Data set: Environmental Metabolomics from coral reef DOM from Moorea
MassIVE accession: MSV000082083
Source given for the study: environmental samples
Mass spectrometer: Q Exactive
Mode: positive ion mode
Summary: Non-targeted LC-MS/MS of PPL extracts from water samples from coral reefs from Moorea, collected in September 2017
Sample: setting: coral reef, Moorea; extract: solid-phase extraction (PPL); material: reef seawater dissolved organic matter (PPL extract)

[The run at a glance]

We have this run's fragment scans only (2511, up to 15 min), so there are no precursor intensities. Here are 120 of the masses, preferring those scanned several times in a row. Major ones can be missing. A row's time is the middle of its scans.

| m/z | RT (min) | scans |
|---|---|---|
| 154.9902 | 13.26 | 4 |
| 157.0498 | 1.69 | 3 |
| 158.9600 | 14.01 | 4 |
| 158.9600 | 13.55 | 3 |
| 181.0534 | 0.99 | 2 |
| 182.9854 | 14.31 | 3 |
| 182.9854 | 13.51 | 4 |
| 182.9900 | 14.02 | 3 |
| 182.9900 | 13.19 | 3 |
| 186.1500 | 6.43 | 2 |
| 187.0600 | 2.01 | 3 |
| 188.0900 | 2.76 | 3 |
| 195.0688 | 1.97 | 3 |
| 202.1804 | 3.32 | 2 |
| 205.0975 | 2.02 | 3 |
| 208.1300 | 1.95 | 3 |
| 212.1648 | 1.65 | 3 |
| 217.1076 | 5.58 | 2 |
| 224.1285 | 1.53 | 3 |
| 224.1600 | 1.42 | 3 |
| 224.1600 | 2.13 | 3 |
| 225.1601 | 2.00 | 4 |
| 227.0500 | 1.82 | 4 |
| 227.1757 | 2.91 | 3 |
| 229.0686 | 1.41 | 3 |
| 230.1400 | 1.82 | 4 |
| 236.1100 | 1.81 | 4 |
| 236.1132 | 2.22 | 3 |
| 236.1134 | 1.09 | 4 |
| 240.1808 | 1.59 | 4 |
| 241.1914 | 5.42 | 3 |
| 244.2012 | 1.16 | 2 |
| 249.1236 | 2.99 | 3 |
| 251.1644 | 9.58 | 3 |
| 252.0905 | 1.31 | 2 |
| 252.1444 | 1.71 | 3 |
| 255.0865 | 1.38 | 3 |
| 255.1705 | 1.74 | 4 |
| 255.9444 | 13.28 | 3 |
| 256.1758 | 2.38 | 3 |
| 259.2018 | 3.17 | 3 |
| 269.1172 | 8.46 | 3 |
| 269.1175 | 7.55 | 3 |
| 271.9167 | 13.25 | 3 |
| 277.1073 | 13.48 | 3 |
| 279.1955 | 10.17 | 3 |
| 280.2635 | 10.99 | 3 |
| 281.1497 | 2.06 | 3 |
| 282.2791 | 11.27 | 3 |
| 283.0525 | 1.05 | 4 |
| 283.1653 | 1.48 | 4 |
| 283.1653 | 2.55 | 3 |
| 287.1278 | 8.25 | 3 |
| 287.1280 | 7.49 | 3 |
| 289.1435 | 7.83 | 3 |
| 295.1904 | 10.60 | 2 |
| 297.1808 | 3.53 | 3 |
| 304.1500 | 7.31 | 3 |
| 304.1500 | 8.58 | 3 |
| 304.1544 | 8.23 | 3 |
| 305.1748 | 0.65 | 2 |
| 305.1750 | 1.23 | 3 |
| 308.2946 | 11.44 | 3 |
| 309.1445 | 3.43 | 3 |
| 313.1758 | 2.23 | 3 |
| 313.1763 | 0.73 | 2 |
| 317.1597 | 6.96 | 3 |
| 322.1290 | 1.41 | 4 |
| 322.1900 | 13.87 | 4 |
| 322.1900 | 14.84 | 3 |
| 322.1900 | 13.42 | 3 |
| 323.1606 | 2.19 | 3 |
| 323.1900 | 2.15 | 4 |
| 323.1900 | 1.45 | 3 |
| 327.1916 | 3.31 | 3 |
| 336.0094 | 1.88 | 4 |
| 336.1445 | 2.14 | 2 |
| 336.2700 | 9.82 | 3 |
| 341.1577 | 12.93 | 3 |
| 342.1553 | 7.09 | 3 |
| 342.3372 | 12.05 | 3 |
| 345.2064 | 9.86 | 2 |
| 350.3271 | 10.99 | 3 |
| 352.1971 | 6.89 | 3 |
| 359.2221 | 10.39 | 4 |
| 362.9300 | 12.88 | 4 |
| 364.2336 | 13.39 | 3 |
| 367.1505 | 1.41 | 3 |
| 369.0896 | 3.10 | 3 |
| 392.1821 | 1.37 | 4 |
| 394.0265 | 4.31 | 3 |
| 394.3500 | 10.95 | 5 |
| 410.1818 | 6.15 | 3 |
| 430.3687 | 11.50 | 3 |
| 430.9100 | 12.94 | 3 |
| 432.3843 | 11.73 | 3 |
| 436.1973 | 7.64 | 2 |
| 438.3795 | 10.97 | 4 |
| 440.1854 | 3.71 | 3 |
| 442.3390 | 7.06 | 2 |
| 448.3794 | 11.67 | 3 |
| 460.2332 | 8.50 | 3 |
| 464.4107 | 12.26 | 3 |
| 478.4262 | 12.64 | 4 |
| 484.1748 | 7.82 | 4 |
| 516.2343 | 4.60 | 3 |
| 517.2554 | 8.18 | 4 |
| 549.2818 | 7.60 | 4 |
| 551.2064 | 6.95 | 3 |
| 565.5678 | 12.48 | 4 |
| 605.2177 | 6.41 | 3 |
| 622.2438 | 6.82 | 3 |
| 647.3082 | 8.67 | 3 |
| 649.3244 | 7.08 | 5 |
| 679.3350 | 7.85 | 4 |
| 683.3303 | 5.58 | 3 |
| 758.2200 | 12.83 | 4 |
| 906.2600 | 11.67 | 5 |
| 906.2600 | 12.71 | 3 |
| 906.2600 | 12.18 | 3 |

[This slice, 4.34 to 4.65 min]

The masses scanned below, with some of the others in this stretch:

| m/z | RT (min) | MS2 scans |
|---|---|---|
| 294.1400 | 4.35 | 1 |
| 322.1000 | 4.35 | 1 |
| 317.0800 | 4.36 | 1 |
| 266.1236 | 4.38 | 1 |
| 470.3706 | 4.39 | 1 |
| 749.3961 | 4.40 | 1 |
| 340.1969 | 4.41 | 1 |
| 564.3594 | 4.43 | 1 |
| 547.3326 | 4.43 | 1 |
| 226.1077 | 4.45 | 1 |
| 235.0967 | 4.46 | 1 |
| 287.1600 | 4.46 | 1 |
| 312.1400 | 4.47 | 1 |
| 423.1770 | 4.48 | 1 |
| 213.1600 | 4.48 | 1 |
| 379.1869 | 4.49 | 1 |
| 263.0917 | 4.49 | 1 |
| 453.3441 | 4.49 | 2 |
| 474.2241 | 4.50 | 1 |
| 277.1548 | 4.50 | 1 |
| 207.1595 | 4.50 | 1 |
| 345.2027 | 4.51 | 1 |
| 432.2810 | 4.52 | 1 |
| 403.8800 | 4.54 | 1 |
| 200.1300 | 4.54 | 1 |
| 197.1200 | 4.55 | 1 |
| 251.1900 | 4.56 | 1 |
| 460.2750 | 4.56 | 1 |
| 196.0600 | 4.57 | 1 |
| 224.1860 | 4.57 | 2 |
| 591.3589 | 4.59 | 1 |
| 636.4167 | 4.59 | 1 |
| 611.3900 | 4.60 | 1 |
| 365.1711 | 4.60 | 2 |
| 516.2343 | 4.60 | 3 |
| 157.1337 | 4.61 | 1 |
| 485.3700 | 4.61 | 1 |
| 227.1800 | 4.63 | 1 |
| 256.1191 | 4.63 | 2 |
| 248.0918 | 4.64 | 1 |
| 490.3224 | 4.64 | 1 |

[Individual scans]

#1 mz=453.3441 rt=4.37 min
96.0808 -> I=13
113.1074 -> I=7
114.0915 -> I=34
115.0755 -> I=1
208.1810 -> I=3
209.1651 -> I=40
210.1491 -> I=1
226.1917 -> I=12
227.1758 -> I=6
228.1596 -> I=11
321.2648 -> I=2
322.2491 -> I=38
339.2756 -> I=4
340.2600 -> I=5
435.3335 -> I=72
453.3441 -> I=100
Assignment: Ion formula C24H45N4O4+; adduct and structure open.
Peaks:
96.0808 C6H10N+
113.1074 C6H13N2+
114.0915 C6H12NO+
209.1651 C12H21N2O+
226.1917 C12H24N3O+
227.1758 C12H23N2O2+
228.1596 C12H22NO3+
322.2491 C18H32N3O2+ (C6H13NO2 lost)
339.2756 C18H35N4O2+ (C6H10O2 lost)
340.2600 C18H34N3O3+ (C6H11NO lost)
435.3335 C24H43N4O3+ (H2O lost)
453.3441 C24H45N4O4+ (precursor)

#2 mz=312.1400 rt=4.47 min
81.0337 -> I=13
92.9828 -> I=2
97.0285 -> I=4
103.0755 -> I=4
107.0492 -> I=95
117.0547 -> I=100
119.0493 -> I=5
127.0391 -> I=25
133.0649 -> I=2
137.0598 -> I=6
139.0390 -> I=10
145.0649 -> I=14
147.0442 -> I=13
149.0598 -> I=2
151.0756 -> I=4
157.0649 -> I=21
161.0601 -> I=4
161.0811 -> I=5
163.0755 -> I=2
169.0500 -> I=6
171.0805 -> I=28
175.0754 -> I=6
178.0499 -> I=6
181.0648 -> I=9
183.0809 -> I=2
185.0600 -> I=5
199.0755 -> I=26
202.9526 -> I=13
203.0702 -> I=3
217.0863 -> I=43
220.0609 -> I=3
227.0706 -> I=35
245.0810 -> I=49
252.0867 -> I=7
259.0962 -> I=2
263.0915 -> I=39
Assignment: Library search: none. No confident formula. Fragments with one fitting formula: 161.0811 C7H13O4+, 127.0391 C6H7O3+, 117.0547 C5H9O3+, 107.0492 C7H7O+, 81.0337 C5H5O+.

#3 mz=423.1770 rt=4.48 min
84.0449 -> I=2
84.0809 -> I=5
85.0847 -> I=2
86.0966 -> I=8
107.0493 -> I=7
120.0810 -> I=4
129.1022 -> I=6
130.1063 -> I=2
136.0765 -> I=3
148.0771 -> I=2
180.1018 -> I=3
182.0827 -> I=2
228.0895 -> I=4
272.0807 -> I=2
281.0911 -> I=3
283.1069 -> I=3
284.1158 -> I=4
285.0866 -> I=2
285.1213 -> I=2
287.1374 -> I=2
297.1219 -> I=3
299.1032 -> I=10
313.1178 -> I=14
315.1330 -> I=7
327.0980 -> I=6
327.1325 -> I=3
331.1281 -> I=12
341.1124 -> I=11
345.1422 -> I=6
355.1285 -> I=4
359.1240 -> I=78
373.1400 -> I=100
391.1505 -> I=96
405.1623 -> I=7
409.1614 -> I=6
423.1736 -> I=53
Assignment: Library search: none. Ranked ion formulas (unconfirmed): C20H27N2O8+, score 0.35. Precursor loses CH4O to 391.1505. Fragments with one fitting formula: 129.1022 C6H13N2O+, 107.0493 C7H7O+, 86.0966 C5H12N+, 84.0809 C5H10N+.

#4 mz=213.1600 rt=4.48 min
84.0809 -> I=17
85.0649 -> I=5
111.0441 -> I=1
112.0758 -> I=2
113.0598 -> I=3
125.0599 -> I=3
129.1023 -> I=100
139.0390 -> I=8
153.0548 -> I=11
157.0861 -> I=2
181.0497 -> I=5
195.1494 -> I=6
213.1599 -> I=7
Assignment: C11H21N2O2+; most likely C11H20N2O2 as [M+H]+. No structure assigned.
Peaks:
84.0809 C5H10N+ (C6H11NO2 lost)
85.0649 C5H9O+ (C6H12N2O lost)
129.1023 C6H13N2O+ (C5H8O lost)
195.1494 C11H19N2O+ (H2O lost)
213.1599 C11H21N2O2+ (precursor)

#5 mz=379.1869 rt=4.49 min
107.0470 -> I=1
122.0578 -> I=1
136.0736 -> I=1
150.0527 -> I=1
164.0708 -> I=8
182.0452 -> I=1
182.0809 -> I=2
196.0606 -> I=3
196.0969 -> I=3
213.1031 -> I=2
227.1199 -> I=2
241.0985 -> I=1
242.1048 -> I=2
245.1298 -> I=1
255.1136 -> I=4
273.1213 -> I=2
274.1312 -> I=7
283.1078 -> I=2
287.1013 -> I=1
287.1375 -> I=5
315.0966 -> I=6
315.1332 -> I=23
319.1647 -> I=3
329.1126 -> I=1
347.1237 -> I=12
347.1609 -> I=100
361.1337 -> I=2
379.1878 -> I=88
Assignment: C19H27N2O6+; most likely C19H26N2O6 as [M+H]+. No structure assigned.
Peaks:
164.0708 C9H10NO2+
315.1332 C17H19N2O4+
347.1609 C18H23N2O5+ (CH4O lost)
379.1878 C19H27N2O6+ (precursor)

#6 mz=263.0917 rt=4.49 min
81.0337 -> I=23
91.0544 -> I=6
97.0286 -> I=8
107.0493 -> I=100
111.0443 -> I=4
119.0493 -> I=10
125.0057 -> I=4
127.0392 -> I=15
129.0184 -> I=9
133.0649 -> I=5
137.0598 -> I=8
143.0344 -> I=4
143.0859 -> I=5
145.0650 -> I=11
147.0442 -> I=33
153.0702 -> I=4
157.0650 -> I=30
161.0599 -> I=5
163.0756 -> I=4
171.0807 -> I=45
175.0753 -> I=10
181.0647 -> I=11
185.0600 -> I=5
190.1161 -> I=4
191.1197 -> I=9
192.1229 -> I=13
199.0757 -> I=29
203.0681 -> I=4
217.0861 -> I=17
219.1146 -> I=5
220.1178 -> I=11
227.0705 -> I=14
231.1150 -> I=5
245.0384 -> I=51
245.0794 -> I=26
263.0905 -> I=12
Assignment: Ion formula C14H15O5+; adduct and structure open.
Peaks:
81.0337 C5H5O+ (C9H10O4 lost)
91.0544 C7H7+ (C7H8O5 lost)
97.0286 C5H5O2+ (C9H10O3 lost)
107.0493 C7H7O+ (C7H8O4 lost)
119.0493 C8H7O+ (C6H8O4 lost)
127.0392 C6H7O3+ (C8H8O2 lost)
129.0184 C5H5O4+ (C9H10O lost)
133.0649 C9H9O+ (C5H6O4 lost)
137.0598 C8H9O2+ (C6H6O3 lost)
143.0344 C6H7O4+ (C8H8O lost)
143.0859 C11H11+ (C3H4O5 lost)
145.0650 C10H9O+ (C4H6O4 lost)
147.0442 C9H7O2+ (C5H8O3 lost)
153.0702 C12H9+ (C2H6O5 lost)
157.0650 C11H9O+ (C3H6O4 lost)
161.0599 C10H9O2+ (C4H6O3 lost)
163.0756 C10H11O2+ (C4H4O3 lost)
171.0807 C12H11O+ (C2H4O4 lost)
175.0753 C11H11O2+ (C3H4O3 lost)
181.0647 C13H9O+
185.0600 C12H9O2+ (C2H6O3 lost)
199.0757 C13H11O2+ (CH2O2 + H2O lost)
217.0861 C13H13O3+ (CH2O2 lost)
227.0705 C14H11O3+ (2 H2O lost)
263.0905 C14H15O5+ (precursor)

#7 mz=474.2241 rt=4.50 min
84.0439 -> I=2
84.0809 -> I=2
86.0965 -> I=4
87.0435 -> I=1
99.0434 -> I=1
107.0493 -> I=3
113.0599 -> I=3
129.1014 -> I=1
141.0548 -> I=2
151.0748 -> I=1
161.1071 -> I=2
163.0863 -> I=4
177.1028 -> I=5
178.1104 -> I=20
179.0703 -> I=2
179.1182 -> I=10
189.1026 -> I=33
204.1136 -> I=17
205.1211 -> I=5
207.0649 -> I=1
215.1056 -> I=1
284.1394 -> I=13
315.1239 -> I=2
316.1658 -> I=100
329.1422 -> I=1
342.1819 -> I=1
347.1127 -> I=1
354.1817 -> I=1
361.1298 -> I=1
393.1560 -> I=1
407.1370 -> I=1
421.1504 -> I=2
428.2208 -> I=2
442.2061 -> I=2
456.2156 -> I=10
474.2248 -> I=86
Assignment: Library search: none. Ranked ion formulas (unconfirmed): C24H32N3O7+, score 0.87. The first would be C24H31N3O7 as [M+H]+. Assuming C24H32N3O7+: peaks explained: 316.1658 C17H22N3O3+, 284.1394 C16H18N3O2+, 204.1136 C11H14N3O+, 189.1026 C11H13N2O+, 179.1182 C10H15N2O+, 177.1028 C10H13N2O+, 86.0965 C5H12N+.

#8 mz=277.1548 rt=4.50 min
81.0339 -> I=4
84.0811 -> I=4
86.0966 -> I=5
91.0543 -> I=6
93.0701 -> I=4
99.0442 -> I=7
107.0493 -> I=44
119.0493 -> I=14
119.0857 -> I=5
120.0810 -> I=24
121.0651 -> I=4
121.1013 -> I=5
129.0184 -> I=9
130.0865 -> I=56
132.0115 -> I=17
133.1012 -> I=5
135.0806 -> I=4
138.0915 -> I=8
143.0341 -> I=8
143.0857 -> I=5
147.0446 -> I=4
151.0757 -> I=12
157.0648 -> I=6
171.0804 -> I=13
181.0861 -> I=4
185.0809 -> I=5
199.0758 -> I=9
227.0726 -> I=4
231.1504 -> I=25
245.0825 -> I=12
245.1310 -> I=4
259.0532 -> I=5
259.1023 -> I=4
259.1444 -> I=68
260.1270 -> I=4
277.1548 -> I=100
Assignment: Ion formula C15H21N2O3+; adduct and structure open.
Peaks:
81.0339 C5H5O+ (C10H16N2O2 lost)
84.0811 C5H10N+ (C10H11NO3 lost)
86.0966 C5H12N+ (C10H9NO3 lost)
91.0543 C7H7+ (C8H14N2O3 lost)
93.0701 C7H9+ (C8H12N2O3 lost)
99.0442 C5H7O2+ (C10H14N2O lost)
107.0493 C7H7O+ (C8H14N2O2 lost)
119.0493 C8H7O+ (C7H14N2O2 lost)
119.0857 C9H11+ (C6H10N2O3 lost)
120.0810 C8H10N+ (C7H11NO3 lost)
121.0651 C8H9O+ (C7H12N2O2 lost)
121.1013 C9H13+ (C6H8N2O3 lost)
130.0865 C6H12NO2+ (C9H9NO lost)
133.1012 C10H13+ (C5H8N2O3 lost)
135.0806 C9H11O+ (C6H10N2O2 lost)
138.0915 C8H12NO+ (C7H9NO2 lost)
143.0857 C11H11+ (C4H10N2O3 lost)
147.0446 C9H7O2+ (C6H14N2O lost)
151.0757 C9H11O2+ (C6H10N2O lost)
157.0648 C11H9O+ (C4H12N2O2 lost)
171.0804 C12H11O+ (C3H10N2O2 lost)
181.0861 C10H13O3+ (C5H8N2 lost)
199.0758 C13H11O2+
231.1504 C14H19N2O+ (CH2O2 lost)
259.1444 C15H19N2O2+ (H2O lost)
277.1548 C15H21N2O3+ (precursor)

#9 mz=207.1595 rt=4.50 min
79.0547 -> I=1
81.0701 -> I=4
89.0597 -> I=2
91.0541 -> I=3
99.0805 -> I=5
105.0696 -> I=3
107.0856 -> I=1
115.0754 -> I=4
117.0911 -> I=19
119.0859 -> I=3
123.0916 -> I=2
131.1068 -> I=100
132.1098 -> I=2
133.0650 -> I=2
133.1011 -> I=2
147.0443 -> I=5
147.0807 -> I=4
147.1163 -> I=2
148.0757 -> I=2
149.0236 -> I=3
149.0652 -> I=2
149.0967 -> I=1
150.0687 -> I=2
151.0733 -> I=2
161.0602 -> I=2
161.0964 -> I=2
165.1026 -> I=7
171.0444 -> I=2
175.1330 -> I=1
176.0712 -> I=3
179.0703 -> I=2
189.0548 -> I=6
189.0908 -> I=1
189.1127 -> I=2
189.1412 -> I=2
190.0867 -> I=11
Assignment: C10H23O4+; most likely C10H22O4 as [M+H]+. No structure assigned.
Peaks:
81.0701 C6H9+
99.0805 C6H11O+
117.0911 C6H13O2+ (C4H10O2 lost)
131.1068 C7H15O2+ (C3H8O2 lost)

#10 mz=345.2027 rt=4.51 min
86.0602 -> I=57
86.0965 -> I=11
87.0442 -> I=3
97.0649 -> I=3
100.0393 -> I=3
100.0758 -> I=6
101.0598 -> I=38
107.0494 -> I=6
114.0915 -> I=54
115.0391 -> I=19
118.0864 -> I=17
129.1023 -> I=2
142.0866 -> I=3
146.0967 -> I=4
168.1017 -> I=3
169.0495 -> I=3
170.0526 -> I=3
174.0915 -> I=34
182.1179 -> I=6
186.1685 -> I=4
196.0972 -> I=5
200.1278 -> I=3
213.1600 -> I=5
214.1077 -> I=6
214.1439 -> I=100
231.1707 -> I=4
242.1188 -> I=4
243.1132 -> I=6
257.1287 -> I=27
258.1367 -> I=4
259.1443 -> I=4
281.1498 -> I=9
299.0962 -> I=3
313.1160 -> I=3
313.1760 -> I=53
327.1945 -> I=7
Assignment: Ion formula C16H29N2O6+; adduct and structure open.
Peaks:
86.0602 C4H8NO+
86.0965 C5H12N+
100.0758 C5H10NO+
101.0598 C5H9O2+
107.0494 C7H7O+
114.0915 C6H12NO+
115.0391 C5H7O3+
118.0864 C5H12NO2+
146.0967 C10H12N+
174.0915 C11H12NO+
182.1179 C10H16NO2+ (C6H13NO4 lost)
196.0972 C10H14NO3+ (C6H15NO3 lost)
213.1600 C11H21N2O2+ (C5H8O4 lost)
214.1077 C10H16NO4+ (C6H13NO2 lost)
214.1439 C11H20NO3+ (C5H9NO3 lost)
242.1188 C15H16NO2+
243.1132 C14H15N2O2+
257.1287 C15H17N2O2+
281.1498 C14H21N2O4+
313.1760 C15H25N2O5+ (CH4O lost)

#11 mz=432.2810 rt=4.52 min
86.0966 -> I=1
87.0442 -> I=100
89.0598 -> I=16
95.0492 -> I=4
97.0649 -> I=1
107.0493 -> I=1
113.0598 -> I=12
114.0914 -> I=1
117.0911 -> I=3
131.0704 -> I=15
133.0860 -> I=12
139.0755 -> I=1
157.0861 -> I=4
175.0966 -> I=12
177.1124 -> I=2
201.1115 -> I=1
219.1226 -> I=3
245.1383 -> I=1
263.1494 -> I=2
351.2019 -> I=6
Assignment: [M+NH4]+ of C18H38O10, probably Nonaethylene glycol, OCCOCCOCCOCCOCCOCCOCCOCCOCCO. Class: Organooxygen compounds.
Structure candidates for C18H38O10 [M+NH4]+, most likely first:
Nonaethylene glycol, OCCOCCOCCOCCOCCOCCOCCOCCOCCO, p=0.79
other, p=0.21
Peaks:
87.0442 C4H7O2+
89.0598 C4H9O2+ (*CCOCCO)
113.0598 C6H9O2+
131.0704 C6H11O3+
133.0860 C6H13O3+ (*CCOCCOCCO)
157.0861 C8H13O3+
175.0966 C8H15O4+
351.2019 C16H31O8+

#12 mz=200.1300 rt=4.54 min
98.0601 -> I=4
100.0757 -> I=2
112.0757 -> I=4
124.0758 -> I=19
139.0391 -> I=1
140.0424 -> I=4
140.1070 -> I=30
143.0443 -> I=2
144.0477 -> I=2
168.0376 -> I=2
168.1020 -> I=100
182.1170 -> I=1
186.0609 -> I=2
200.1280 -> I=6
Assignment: C10H18NO3+; most likely C10H17NO3 as [M+H]+. No structure assigned.
Structure candidates for C10H17NO3 [M+H]+, most likely first:
Eprenetapopt, COCC1(CO)C(=O)C2CCN1CC2, p=0.21
other, p=0.79
Peaks:
112.0757 C6H10NO+ (C4H8O2 lost)
124.0758 C7H10NO+ (C3H8O2 lost)
140.1070 C8H14NO+ (C2H4O2 lost)
168.1020 C9H14NO2+ (CH4O lost)
200.1280 C10H18NO3+ (precursor)

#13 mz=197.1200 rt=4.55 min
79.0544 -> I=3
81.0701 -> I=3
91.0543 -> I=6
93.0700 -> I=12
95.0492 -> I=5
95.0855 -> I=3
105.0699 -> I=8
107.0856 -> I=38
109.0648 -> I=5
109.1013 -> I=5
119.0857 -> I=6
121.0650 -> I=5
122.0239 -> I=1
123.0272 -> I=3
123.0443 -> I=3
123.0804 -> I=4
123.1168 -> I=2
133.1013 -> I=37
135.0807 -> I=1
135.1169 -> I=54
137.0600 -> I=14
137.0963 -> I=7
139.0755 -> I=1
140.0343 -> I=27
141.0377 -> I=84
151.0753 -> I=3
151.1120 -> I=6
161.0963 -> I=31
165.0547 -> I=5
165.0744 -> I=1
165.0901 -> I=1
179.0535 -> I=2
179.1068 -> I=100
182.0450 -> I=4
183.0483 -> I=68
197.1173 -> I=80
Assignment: C11H17O3+; most likely C11H16O3 as [M+H]+. No structure assigned.
Structure candidates for C11H16O3 [M+H]+, most likely first:
Loliolide, CC1(C)CC(O)CC2(C)OC(=O)C=C12, p=0.19
other, p=0.81
Peaks:
91.0543 C7H7+ (C4H10O3 lost)
93.0700 C7H9+ (C4H8O3 lost)
95.0492 C6H7O+ (C5H10O2 lost)
105.0699 C8H9+ (C3H8O3 lost)
107.0856 C8H11+ (C3H6O3 lost)
109.0648 C7H9O+ (C4H8O2 lost)
109.1013 C8H13+ (C3H4O3 lost)
119.0857 C9H11+ (C2H6O3 lost)
121.0650 C8H9O+ (C3H8O2 lost)
133.1013 C10H13+ (CH2O2 + H2O lost)
135.1169 C10H15+ (CH2O3 lost)
137.0600 C8H9O2+ (C3H8O lost)
137.0963 C9H13O+ (C2H4O2 lost)
151.1120 C10H15O+ (CH2O2 lost)
161.0963 C11H13O+ (2 H2O lost)
179.1068 C11H15O2+ (H2O lost)
197.1173 C11H17O3+ (precursor)

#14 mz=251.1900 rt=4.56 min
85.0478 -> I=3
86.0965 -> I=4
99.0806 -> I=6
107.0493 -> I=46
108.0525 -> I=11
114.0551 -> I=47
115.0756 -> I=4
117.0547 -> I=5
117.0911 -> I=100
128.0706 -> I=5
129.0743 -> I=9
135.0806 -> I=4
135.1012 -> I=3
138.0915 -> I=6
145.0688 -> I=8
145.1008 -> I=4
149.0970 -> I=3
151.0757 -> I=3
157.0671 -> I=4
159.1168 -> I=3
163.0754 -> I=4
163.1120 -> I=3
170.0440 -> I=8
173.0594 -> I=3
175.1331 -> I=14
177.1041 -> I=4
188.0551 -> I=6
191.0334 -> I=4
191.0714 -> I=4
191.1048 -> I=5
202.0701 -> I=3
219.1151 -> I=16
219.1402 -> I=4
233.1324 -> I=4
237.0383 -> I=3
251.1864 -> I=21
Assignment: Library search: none. No confident formula.

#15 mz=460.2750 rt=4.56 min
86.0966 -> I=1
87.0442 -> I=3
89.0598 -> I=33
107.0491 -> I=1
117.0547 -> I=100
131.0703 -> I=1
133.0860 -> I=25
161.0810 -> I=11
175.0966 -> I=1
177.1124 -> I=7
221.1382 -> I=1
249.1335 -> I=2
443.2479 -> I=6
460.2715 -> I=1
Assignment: [M+NH4]+ of C19H38O11, probably COC(=O)COCCOCCOCCOCCOCCOCCOCCOCCO.
Structure candidates for C19H38O11 [M+NH4]+, most likely first:
COC(=O)COCCOCCOCCOCCOCCOCCOCCOCCO, p=0.74
O=C(O)CCOCCOCCOCCOCCOCCOCCOCCOCCO, p=0.05
other, p=0.21
Peaks:
89.0598 C4H9O2+ (*CCOCCO)
117.0547 C5H9O3+
133.0860 C6H13O3+ (*CCOCCOCCO)
161.0810 C7H13O4+
177.1124 C8H17O4+ (*CCOCCOCCOCCO)
443.2479 C19H39O11+ (NH3 lost)
460.2715 C19H42NO11+ (precursor)

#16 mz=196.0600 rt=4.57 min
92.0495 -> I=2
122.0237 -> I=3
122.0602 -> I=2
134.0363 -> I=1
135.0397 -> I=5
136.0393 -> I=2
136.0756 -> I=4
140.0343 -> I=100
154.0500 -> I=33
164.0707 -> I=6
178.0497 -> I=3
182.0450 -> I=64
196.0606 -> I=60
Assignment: C9H10NO4+; most likely C9H9NO4 as [M+H]+. No structure assigned. Class: Pyridines and derivatives.
Structure candidates for C9H9NO4 [M+H]+, most likely first:
COC(=O)c1cccc(C(=O)OC)n1, p=0.20
other, p=0.80
Peaks:
140.0343 C6H6NO3+ (C3H4O lost)
154.0500 C7H8NO3+ (C2H2O lost)
182.0450 C8H8NO4+ (CH2 lost)
196.0606 C9H10NO4+ (precursor)

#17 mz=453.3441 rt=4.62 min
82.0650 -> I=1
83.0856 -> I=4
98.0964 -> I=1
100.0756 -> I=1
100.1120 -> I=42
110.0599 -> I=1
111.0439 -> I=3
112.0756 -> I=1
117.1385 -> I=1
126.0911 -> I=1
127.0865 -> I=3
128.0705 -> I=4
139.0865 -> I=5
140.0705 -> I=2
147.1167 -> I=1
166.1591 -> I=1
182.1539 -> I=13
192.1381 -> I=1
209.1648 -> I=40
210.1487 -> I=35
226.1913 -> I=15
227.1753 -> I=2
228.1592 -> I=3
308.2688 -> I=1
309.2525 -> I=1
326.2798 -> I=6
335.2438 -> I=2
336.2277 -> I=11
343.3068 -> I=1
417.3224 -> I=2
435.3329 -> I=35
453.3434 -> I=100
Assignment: Ion formula C24H45N4O4+; adduct and structure open.
Peaks:
83.0856 C6H11+
100.1120 C6H14N+
111.0439 C6H7O2+
127.0865 C6H11N2O+
128.0705 C6H10NO2+
139.0865 C7H11N2O+
140.0705 C7H10NO2+
182.1539 C11H20NO+
209.1648 C12H21N2O+
210.1487 C12H20NO2+
226.1913 C12H24N3O+
227.1753 C12H23N2O2+
228.1592 C12H22NO3+
326.2798 C18H36N3O2+ (C6H9NO2 lost)
335.2438 C18H31N4O2+ (C6H14O2 lost)
336.2277 C18H30N3O3+ (C6H15NO lost)
417.3224 C24H41N4O2+ (2 H2O lost)
435.3329 C24H43N4O3+ (H2O lost)
453.3434 C24H45N4O4+ (precursor)

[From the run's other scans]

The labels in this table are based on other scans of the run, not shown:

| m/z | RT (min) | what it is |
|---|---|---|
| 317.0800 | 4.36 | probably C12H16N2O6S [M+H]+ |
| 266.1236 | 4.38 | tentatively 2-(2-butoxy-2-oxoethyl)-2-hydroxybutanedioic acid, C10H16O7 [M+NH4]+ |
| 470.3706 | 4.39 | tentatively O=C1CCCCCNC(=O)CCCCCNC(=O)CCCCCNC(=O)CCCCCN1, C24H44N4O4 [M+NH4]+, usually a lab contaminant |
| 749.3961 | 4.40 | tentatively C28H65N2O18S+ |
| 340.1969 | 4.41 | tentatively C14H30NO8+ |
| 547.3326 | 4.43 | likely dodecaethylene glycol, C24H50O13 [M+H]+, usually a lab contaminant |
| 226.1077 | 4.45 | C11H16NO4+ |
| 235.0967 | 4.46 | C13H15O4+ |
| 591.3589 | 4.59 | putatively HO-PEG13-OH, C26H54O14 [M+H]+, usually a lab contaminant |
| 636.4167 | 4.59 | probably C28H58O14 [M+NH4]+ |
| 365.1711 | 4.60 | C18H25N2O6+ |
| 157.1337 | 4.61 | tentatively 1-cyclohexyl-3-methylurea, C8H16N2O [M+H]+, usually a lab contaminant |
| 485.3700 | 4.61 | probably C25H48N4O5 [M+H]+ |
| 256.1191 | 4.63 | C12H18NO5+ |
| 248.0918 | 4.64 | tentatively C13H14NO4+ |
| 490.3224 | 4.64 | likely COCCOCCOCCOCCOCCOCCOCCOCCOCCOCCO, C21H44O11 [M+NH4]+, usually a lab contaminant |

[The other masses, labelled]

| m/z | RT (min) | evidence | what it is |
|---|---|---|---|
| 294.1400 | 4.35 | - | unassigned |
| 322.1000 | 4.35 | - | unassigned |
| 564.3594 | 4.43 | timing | probably [M+NH4]+ of the molecule that gives 547.3326 (likely dodecaethylene glycol), usually a lab contaminant |
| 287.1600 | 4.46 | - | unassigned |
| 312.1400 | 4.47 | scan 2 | unassigned |
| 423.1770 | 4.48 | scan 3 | unassigned |
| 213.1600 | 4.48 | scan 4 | probably C11H20N2O2 [M+H]+ |
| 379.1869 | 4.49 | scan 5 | probably C19H26N2O6 [M+H]+ |
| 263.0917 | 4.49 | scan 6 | C14H15O5+ |
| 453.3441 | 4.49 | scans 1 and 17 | C24H45N4O4+ |
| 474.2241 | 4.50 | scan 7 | unassigned |
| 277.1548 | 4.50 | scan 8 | C15H21N2O3+ |
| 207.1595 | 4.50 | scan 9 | probably C10H22O4 [M+H]+ |
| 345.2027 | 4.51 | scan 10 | C16H29N2O6+ |
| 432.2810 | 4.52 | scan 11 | likely Nonaethylene glycol, C18H38O10 [M+NH4]+, usually a lab contaminant |
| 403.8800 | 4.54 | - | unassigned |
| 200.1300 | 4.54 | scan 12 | probably C10H17NO3 [M+H]+ |
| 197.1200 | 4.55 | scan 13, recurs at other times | probably C11H16O3 [M+H]+ (perhaps background, or a peak's tail) |
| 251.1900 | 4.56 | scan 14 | unassigned |
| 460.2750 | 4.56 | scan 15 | likely COC(=O)COCCOCCOCCOCCOCCOCCOCCOCCO, C19H38O11 [M+NH4]+, usually a lab contaminant |
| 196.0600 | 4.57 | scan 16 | probably C9H9NO4 [M+H]+ |
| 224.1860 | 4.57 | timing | probably [M+NH4]+ of the molecule that gives 207.1595 (C10H22O4) |
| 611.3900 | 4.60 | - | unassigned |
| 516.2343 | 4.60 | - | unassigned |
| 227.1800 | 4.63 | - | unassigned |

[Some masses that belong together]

- At 4.43 min, 2 masses probably come from one molecule, likely dodecaethylene glycol (C24H50O13), usually a lab contaminant: 547.3326 [M+H]+ and 564.3594 [M+NH4]+.
- At 4.50 min, 2 masses probably come from one molecule, C10H22O4: 207.1595 [M+H]+ and 224.1860 [M+NH4]+.